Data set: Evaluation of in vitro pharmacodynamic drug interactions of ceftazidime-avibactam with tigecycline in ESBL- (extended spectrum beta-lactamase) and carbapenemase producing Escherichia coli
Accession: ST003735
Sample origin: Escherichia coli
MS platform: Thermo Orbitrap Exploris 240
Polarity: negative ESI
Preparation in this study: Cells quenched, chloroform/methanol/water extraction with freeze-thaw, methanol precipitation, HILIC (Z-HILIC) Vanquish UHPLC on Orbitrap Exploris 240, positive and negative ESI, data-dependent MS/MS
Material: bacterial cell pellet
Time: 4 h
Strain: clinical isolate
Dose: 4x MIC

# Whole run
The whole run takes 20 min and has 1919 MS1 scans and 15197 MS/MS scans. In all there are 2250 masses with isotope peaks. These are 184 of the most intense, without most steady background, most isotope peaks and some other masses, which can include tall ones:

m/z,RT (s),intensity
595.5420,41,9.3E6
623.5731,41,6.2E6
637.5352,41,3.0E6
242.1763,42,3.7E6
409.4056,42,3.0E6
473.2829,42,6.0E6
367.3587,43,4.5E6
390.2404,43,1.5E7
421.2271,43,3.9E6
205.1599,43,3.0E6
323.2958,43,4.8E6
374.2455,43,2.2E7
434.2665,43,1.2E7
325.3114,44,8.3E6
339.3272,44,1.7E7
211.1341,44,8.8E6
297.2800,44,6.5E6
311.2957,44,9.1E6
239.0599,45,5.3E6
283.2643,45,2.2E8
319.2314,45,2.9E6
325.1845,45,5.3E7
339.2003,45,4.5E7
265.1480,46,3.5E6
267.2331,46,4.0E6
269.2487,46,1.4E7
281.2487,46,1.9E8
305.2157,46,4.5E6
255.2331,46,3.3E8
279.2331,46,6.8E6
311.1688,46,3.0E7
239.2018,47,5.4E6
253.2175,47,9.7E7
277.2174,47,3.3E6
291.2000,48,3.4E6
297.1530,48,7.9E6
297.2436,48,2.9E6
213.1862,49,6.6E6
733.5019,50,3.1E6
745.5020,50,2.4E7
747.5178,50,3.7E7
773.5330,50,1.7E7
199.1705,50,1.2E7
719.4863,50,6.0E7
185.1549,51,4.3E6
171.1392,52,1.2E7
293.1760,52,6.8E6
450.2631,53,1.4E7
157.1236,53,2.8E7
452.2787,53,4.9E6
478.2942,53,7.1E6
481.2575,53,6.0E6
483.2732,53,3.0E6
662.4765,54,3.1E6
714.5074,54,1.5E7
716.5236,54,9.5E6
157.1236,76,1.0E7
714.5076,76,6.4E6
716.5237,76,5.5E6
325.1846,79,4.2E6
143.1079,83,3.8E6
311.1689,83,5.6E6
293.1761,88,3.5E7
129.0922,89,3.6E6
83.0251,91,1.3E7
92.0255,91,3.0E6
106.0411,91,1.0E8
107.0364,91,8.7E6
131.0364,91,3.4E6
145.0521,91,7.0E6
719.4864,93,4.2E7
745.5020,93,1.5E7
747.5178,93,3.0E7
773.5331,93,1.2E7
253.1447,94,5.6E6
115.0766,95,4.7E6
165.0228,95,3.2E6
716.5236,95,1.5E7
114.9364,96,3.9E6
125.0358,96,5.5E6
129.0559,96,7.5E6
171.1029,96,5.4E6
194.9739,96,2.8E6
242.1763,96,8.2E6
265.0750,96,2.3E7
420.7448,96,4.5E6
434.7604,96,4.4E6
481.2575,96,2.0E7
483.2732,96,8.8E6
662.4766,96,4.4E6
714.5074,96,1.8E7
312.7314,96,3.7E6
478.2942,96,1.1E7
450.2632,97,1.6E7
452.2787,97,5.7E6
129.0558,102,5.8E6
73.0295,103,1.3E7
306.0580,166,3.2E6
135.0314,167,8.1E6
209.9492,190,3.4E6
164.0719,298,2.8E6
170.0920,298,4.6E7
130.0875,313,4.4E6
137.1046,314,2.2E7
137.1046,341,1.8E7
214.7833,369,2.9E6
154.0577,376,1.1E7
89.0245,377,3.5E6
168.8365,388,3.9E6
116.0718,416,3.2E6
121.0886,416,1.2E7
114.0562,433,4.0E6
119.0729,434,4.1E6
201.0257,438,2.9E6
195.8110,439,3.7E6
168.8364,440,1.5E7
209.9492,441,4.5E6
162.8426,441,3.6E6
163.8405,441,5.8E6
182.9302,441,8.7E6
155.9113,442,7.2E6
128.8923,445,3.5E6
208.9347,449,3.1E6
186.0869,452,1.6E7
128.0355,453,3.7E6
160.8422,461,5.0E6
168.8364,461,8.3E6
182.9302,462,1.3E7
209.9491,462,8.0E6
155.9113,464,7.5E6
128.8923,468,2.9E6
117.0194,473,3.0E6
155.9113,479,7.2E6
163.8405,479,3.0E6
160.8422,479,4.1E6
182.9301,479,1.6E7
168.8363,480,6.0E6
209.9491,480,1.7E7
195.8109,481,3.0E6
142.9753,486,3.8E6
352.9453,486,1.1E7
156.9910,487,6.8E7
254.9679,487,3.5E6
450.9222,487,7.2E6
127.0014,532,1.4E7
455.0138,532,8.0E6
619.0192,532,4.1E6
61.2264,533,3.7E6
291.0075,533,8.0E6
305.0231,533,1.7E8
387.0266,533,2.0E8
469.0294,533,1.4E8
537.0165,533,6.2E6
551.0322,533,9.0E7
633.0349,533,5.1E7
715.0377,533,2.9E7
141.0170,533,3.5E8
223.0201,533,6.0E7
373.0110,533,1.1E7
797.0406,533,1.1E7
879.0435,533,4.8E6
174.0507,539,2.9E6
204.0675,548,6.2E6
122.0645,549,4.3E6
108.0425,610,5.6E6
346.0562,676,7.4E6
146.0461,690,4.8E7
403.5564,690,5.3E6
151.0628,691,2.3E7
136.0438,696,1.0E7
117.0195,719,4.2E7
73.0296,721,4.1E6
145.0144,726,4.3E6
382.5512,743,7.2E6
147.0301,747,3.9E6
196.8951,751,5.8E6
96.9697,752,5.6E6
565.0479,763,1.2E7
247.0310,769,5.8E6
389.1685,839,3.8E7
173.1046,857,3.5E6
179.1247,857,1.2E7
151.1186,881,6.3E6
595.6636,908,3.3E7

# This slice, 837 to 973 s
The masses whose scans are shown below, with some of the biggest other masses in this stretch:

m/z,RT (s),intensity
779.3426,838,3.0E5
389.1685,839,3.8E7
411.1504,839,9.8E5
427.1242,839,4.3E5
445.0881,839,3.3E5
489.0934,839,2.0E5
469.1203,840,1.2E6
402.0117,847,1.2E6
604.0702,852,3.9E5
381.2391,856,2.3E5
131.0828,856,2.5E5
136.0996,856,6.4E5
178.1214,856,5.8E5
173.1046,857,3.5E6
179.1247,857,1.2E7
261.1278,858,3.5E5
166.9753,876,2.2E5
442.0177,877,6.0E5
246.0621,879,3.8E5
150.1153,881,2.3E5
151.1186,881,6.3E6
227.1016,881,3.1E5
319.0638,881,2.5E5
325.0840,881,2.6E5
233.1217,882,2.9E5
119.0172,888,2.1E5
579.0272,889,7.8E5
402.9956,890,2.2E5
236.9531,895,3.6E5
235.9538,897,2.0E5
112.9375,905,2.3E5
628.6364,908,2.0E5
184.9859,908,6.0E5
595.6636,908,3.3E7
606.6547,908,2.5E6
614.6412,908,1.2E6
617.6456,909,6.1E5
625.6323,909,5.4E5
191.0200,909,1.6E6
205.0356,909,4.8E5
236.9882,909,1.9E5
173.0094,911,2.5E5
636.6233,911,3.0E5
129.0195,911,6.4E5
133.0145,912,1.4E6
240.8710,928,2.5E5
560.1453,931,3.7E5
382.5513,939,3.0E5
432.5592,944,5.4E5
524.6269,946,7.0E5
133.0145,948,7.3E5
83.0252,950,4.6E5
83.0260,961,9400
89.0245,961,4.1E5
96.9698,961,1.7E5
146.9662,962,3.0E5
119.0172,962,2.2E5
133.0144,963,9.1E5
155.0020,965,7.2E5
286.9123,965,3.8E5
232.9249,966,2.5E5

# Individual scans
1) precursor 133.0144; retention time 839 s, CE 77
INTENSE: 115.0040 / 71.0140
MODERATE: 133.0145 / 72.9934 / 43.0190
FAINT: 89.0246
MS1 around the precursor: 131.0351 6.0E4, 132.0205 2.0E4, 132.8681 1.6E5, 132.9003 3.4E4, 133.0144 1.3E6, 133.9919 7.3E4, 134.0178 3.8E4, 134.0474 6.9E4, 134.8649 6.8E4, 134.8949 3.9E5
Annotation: [M-H]- of Malic acid (C4H6O5); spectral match. O=C(O)CC(O)C(=O)O.
Annotated peaks:
- 133.0145 precursor
- 115.0040 C4H3O4-
- 89.0246 C3H5O3-
- 72.9934 C2HO3-
- 71.0140 C3H3O2-
- 43.0190 C2H3O-

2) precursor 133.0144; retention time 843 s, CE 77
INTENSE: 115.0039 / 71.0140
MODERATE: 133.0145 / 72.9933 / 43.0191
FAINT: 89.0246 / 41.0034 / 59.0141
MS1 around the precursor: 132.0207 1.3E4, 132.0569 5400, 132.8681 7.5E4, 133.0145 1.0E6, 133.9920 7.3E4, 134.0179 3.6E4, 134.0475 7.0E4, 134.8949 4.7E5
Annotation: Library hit: Malic acid; C4H6O5; [M-H]-; O=C(O)CC(O)C(=O)O.
Annotated peaks:
- 133.0145 precursor
- 115.0039 C4H3O4-
- 89.0246 C3H5O3-
- 72.9933 C2HO3-
- 71.0140 C3H3O2-
- 59.0141 C2H3O2- acetate or sugar cross-ring ion
- 43.0191 C2H3O-
- 41.0034 C2HO-

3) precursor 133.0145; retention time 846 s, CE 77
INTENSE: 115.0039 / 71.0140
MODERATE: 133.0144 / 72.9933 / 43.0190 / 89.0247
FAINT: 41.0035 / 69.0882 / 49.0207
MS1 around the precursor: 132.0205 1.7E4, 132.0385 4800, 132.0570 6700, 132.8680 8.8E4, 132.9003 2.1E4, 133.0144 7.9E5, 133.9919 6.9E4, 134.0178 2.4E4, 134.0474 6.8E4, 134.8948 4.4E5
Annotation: [M-H]- of Malic acid (C4H6O5); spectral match. OC(=O)CC(O)C(=O)O.
Annotated peaks:
- 133.0144 precursor
- 115.0039 C4H3O4-
- 89.0247 C3H5O3-
- 72.9933 C2HO3-
- 71.0140 C3H3O2-
- 43.0190 C2H3O-
- 41.0035 C2HO-

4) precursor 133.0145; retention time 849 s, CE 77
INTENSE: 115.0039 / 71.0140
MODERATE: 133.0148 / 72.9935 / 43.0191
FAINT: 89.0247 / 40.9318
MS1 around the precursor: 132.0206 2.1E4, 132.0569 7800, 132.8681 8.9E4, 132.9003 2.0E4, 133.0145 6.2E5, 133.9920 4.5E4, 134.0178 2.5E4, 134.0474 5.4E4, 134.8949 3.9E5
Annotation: Level 2: Malic acid | C4H6O5 | [M-H]- | O=C(O)CC(O)C(=O)O.
Annotated peaks:
- 133.0148 precursor
- 115.0039 C4H3O4-
- 89.0247 C3H5O3-
- 72.9935 C2HO3-
- 71.0140 C3H3O2-
- 43.0191 C2H3O-

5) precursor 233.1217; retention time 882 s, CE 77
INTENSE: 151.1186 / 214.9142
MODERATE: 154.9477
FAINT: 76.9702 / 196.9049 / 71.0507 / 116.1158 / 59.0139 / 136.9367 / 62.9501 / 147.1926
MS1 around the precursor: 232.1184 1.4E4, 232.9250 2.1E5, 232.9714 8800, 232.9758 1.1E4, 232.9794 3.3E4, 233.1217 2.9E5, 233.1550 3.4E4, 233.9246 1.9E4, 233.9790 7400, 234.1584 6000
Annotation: No confident formula. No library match. The spectrum may be mixed.

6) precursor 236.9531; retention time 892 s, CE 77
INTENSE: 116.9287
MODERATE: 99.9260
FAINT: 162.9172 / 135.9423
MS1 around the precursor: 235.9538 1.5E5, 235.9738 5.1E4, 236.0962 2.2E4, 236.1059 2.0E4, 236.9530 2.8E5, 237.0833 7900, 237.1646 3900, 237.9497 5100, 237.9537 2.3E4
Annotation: Likely metal adduct ion. Estimated probability 0.53.

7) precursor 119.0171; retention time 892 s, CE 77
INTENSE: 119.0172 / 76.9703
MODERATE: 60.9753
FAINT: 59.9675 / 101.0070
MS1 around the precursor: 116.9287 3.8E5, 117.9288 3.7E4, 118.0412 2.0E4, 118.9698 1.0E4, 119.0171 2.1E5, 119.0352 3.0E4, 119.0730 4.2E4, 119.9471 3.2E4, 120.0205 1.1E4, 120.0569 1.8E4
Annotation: Tentative composition C4H7O2S-. Estimated probability 0.51. Class: Sulfonyls.
Annotated peaks:
- 119.0172 precursor
- 101.0070 C4H5OS-
- 76.9703 CHO2S-
- 60.9753 CHOS-

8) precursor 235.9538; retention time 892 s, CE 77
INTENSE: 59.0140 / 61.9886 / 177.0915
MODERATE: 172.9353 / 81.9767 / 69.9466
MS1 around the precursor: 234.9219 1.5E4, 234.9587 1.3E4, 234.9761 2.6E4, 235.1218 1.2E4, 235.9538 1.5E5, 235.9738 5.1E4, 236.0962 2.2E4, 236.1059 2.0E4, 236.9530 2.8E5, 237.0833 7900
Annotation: Likely inorganic or metal-containing ion. This scan alone may not settle the call. Estimated probability 0.78.

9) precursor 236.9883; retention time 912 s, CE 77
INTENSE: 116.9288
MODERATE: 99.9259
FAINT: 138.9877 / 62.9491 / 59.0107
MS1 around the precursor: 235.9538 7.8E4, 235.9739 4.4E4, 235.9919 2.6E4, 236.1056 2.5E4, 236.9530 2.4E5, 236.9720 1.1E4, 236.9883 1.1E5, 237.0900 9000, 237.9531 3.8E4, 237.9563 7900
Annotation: Likely inorganic or metal-containing ion. Estimated probability 0.80. The spectrum may be mixed.

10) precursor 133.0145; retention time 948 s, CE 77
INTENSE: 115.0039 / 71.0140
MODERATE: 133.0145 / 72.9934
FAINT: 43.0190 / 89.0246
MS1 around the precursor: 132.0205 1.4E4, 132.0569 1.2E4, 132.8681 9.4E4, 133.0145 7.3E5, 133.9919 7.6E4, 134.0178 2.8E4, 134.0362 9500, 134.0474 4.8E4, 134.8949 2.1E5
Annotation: [M-H]- of Malic acid (C4H6O5); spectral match. O=C(O)CC(O)C(=O)O.
Annotated peaks:
- 133.0145 precursor
- 115.0039 C4H3O4-
- 89.0246 C3H5O3-
- 72.9934 C2HO3-
- 71.0140 C3H3O2-
- 43.0190 C2H3O-

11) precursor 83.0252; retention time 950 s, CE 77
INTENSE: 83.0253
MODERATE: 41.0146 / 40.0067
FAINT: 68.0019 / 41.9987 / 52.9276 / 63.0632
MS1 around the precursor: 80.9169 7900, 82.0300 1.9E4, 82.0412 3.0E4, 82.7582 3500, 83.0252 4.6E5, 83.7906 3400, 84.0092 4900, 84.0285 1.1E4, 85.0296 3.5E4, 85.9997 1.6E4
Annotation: Ion C3H3N2O-, likely [M-H]- of C3H4N2O; structure open. Estimated probability 0.97.
Annotated peaks:
- 83.0253 precursor
- 68.0019 C2N2O-•
- 41.9987 CNO-
Structure candidates for C3H4N2O [M-H]-, most likely first:
- N-cyanoacetamide, CC(=O)NC#N 43%
- not listed 57%

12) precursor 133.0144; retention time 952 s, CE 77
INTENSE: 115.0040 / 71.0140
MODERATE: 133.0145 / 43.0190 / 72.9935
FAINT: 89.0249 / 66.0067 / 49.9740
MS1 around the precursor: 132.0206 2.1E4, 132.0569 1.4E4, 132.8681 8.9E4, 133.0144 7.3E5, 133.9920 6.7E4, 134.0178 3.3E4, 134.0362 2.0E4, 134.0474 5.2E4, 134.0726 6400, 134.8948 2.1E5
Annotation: Neutral formula C4H6O5 ([M-H]-); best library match Malic acid, SMILES O=C(O)CC(O)C(=O)O.
Annotated peaks:
- 133.0145 precursor
- 115.0040 C4H3O4-
- 89.0249 C3H5O3-
- 72.9935 C2HO3-
- 71.0140 C3H3O2-
- 43.0190 C2H3O-

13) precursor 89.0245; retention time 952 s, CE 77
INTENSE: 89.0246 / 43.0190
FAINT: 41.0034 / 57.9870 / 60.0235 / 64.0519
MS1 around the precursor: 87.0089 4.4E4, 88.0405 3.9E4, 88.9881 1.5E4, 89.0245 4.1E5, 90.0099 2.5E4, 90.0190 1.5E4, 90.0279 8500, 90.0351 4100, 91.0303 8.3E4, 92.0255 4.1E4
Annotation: The ion is C3H5O3-. Estimated probability 1.00.
Annotated peaks:
- 89.0246 precursor
- 43.0190 C2H3O-
- 41.0034 C2HO-

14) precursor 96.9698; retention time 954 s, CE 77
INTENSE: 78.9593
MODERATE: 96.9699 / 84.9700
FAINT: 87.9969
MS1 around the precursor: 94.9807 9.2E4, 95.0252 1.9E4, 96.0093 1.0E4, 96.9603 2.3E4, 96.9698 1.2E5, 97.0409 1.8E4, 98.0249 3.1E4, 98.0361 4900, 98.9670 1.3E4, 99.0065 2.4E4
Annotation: The ion is H2O4P-. Possibly formed in the source. Estimated probability 0.98.
Annotated peaks:
- 96.9699 precursor
- 78.9593 O3P-

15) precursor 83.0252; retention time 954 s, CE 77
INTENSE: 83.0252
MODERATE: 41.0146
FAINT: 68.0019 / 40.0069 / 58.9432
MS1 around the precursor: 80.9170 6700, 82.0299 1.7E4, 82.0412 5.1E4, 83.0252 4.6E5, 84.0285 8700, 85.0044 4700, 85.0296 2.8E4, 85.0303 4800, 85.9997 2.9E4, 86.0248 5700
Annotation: Ion C3H3N2O-, likely [M-H]- of C3H4N2O; structure open. Estimated probability 0.99.
Annotated peaks:
- 83.0252 precursor
- 68.0019 C2N2O-•
Structure candidates for C3H4N2O [M-H]-, most likely first:
- N-cyanoacetamide, CC(=O)NC#N 43%
- not listed 57%

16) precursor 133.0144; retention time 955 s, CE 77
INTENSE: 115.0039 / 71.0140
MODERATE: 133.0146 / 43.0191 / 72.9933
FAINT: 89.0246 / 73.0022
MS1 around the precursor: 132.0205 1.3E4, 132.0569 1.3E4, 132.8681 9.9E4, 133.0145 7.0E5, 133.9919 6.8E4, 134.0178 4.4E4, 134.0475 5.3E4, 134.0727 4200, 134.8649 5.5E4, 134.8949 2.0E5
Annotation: Malic acid, C4H6O5, [M-H]-, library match (level 2). SMILES O=C(O)CC(O)C(=O)O.
Annotated peaks:
- 133.0146 precursor
- 115.0039 C4H3O4-
- 89.0246 C3H5O3-
- 72.9933 C2HO3-
- 71.0140 C3H3O2-
- 43.0191 C2H3O-

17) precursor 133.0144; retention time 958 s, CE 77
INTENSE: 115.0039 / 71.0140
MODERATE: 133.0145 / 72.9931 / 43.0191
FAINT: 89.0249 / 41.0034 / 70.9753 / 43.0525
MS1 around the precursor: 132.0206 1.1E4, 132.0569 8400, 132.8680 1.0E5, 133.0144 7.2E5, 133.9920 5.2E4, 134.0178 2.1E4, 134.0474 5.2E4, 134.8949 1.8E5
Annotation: C4H6O5, seen as [M-H]-. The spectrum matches Malic acid, O=C(O)CC(O)C(=O)O (MSI level 2).
Annotated peaks:
- 133.0145 precursor
- 115.0039 C4H3O4-
- 89.0249 C3H5O3-
- 72.9931 C2HO3-
- 71.0140 C3H3O2-
- 43.0191 C2H3O-
- 41.0034 C2HO-

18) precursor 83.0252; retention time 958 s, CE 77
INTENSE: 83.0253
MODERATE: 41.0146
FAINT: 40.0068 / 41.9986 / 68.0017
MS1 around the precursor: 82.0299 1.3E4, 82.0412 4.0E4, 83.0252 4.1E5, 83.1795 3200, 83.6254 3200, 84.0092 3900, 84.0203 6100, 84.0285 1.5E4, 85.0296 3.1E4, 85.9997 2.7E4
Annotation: Ion C3H3N2O-, likely [M-H]- of C3H4N2O; structure open. Estimated probability 0.99.
Annotated peaks:
- 83.0253 precursor
- 68.0017 C2N2O-•
- 41.9986 CNO-
Structure candidates for C3H4N2O [M-H]-, most likely first:
- N-cyanoacetamide, CC(=O)NC#N 43%
- not listed 57%

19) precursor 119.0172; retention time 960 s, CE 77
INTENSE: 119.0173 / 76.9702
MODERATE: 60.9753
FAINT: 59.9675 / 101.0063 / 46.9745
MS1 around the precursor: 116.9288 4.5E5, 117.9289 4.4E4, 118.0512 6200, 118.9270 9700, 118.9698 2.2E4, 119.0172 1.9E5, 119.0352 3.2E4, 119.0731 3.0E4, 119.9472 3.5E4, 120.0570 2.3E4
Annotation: Tentative composition C4H7O2S-. Estimated probability 0.51.
Annotated peaks:
- 119.0173 precursor
- 101.0063 C4H5OS-
- 76.9702 CHO2S-
- 60.9753 CHOS-

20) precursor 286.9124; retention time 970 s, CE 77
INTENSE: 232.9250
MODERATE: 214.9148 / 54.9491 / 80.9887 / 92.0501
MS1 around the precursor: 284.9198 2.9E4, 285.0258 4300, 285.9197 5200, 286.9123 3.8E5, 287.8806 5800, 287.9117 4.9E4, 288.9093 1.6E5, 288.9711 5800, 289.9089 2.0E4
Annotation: Likely inorganic or metal-containing ion. Estimated probability 0.65.

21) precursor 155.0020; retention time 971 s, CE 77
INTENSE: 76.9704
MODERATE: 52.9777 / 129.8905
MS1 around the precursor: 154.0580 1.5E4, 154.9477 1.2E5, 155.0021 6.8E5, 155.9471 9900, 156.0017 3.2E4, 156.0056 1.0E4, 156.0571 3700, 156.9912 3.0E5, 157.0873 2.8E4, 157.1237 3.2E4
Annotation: Tentative composition C3H7O5S-. Estimated probability 0.83.
Annotated peaks:
- 76.9704 CHO2S-
Structure candidates for C3H8O5S [M-H]-, most likely first:
- methyl 2,2-dihydroxyethanesulfonate, COS(=O)(=O)CC(O)O 14%
- 2-hydroxypropan-2-yl hydrogen sulfate, CC(C)(O)OS(=O)(=O)O 3%
- not listed 83%

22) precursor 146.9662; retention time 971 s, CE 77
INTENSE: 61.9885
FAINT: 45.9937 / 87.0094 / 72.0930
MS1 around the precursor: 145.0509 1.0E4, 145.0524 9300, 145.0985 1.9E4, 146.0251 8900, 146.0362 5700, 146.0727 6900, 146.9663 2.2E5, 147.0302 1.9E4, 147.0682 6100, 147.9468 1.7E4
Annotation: Likely inorganic or metal-containing ion. This scan alone may not settle the call. Estimated probability 0.78.

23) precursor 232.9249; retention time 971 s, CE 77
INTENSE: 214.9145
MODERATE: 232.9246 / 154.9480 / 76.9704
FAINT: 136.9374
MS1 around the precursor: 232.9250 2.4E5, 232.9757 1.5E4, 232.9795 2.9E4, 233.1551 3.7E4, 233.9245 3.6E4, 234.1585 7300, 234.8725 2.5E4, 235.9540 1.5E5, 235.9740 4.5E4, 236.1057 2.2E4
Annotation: Likely inorganic or metal-containing ion. Estimated probability 0.80.

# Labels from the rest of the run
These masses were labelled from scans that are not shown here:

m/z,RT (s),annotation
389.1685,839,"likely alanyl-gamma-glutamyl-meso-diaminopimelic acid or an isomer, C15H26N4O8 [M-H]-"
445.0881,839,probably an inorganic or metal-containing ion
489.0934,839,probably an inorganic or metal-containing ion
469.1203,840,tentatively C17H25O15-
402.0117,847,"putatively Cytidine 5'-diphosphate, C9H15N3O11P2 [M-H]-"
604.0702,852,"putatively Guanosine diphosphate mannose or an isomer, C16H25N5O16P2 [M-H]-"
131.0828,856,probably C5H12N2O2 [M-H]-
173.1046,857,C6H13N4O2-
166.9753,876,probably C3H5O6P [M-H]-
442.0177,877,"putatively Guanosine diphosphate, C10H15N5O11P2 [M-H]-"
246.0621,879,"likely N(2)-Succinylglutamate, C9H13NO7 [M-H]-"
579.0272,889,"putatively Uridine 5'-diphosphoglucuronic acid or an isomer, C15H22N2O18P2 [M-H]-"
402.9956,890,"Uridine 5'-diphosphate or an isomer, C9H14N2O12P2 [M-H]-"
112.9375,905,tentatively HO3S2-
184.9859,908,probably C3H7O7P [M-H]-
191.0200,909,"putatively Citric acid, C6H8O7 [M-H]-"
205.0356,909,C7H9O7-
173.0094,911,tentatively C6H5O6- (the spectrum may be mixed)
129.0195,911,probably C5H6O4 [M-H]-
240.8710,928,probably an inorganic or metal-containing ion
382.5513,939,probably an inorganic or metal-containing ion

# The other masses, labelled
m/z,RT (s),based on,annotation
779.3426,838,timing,probably [2M-H]- of the molecule that gives 389.1685 (C15H26N4O8)
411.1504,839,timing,probably [M+Na-2H]- of the molecule that gives 389.1685 (C15H26N4O8)
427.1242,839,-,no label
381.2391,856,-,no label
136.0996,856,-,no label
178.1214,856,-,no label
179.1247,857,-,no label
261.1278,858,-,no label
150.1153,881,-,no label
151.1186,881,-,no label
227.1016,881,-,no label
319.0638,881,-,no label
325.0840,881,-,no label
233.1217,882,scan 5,no label
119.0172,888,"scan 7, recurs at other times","tentatively C4H7O2S- (perhaps background, or a peak's tail)"
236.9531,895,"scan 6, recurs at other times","probably a metal adduct ion (perhaps background, or a peak's tail)"
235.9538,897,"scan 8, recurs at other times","probably an inorganic or metal-containing ion (perhaps background, or a peak's tail)"
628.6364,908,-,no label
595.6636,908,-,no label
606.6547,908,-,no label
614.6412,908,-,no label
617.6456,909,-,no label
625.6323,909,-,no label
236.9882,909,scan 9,probably an inorganic or metal-containing ion
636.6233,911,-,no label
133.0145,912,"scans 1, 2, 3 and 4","putatively Malic acid, C4H6O5 [M-H]-"
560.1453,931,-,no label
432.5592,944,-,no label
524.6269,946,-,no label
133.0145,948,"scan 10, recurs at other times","putatively Malic acid, C4H6O5 [M-H]- (perhaps background, or a peak's tail)"
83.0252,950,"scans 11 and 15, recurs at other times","probably C3H4N2O [M-H]- (perhaps background, or a peak's tail)"
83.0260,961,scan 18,probably C3H4N2O [M-H]-
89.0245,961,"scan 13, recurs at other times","C3H5O3- (perhaps background, or a peak's tail)"
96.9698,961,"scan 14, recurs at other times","probably H2O4P- (perhaps background, or a peak's tail)"
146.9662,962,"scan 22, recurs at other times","probably an inorganic or metal-containing ion (perhaps background, or a peak's tail)"
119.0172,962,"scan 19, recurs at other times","tentatively C4H7O2S- (perhaps background, or a peak's tail)"
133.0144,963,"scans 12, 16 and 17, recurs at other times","putatively Malic acid, C4H6O5 [M-H]- (perhaps background, or a peak's tail)"
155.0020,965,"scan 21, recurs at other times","tentatively C3H7O5S- (perhaps background, or a peak's tail)"
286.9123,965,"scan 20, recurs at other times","probably an inorganic or metal-containing ion (perhaps background, or a peak's tail)"
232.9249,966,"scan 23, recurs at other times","probably an inorganic or metal-containing ion (perhaps background, or a peak's tail)"

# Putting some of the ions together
- At 839 s, 3 masses probably come from one molecule, likely alanyl-gamma-glutamyl-meso-diaminopimelic acid or an isomer (C15H26N4O8): 389.1685 [M-H]-, 411.1504 [M+Na-2H]- and 779.3426 [2M-H]-.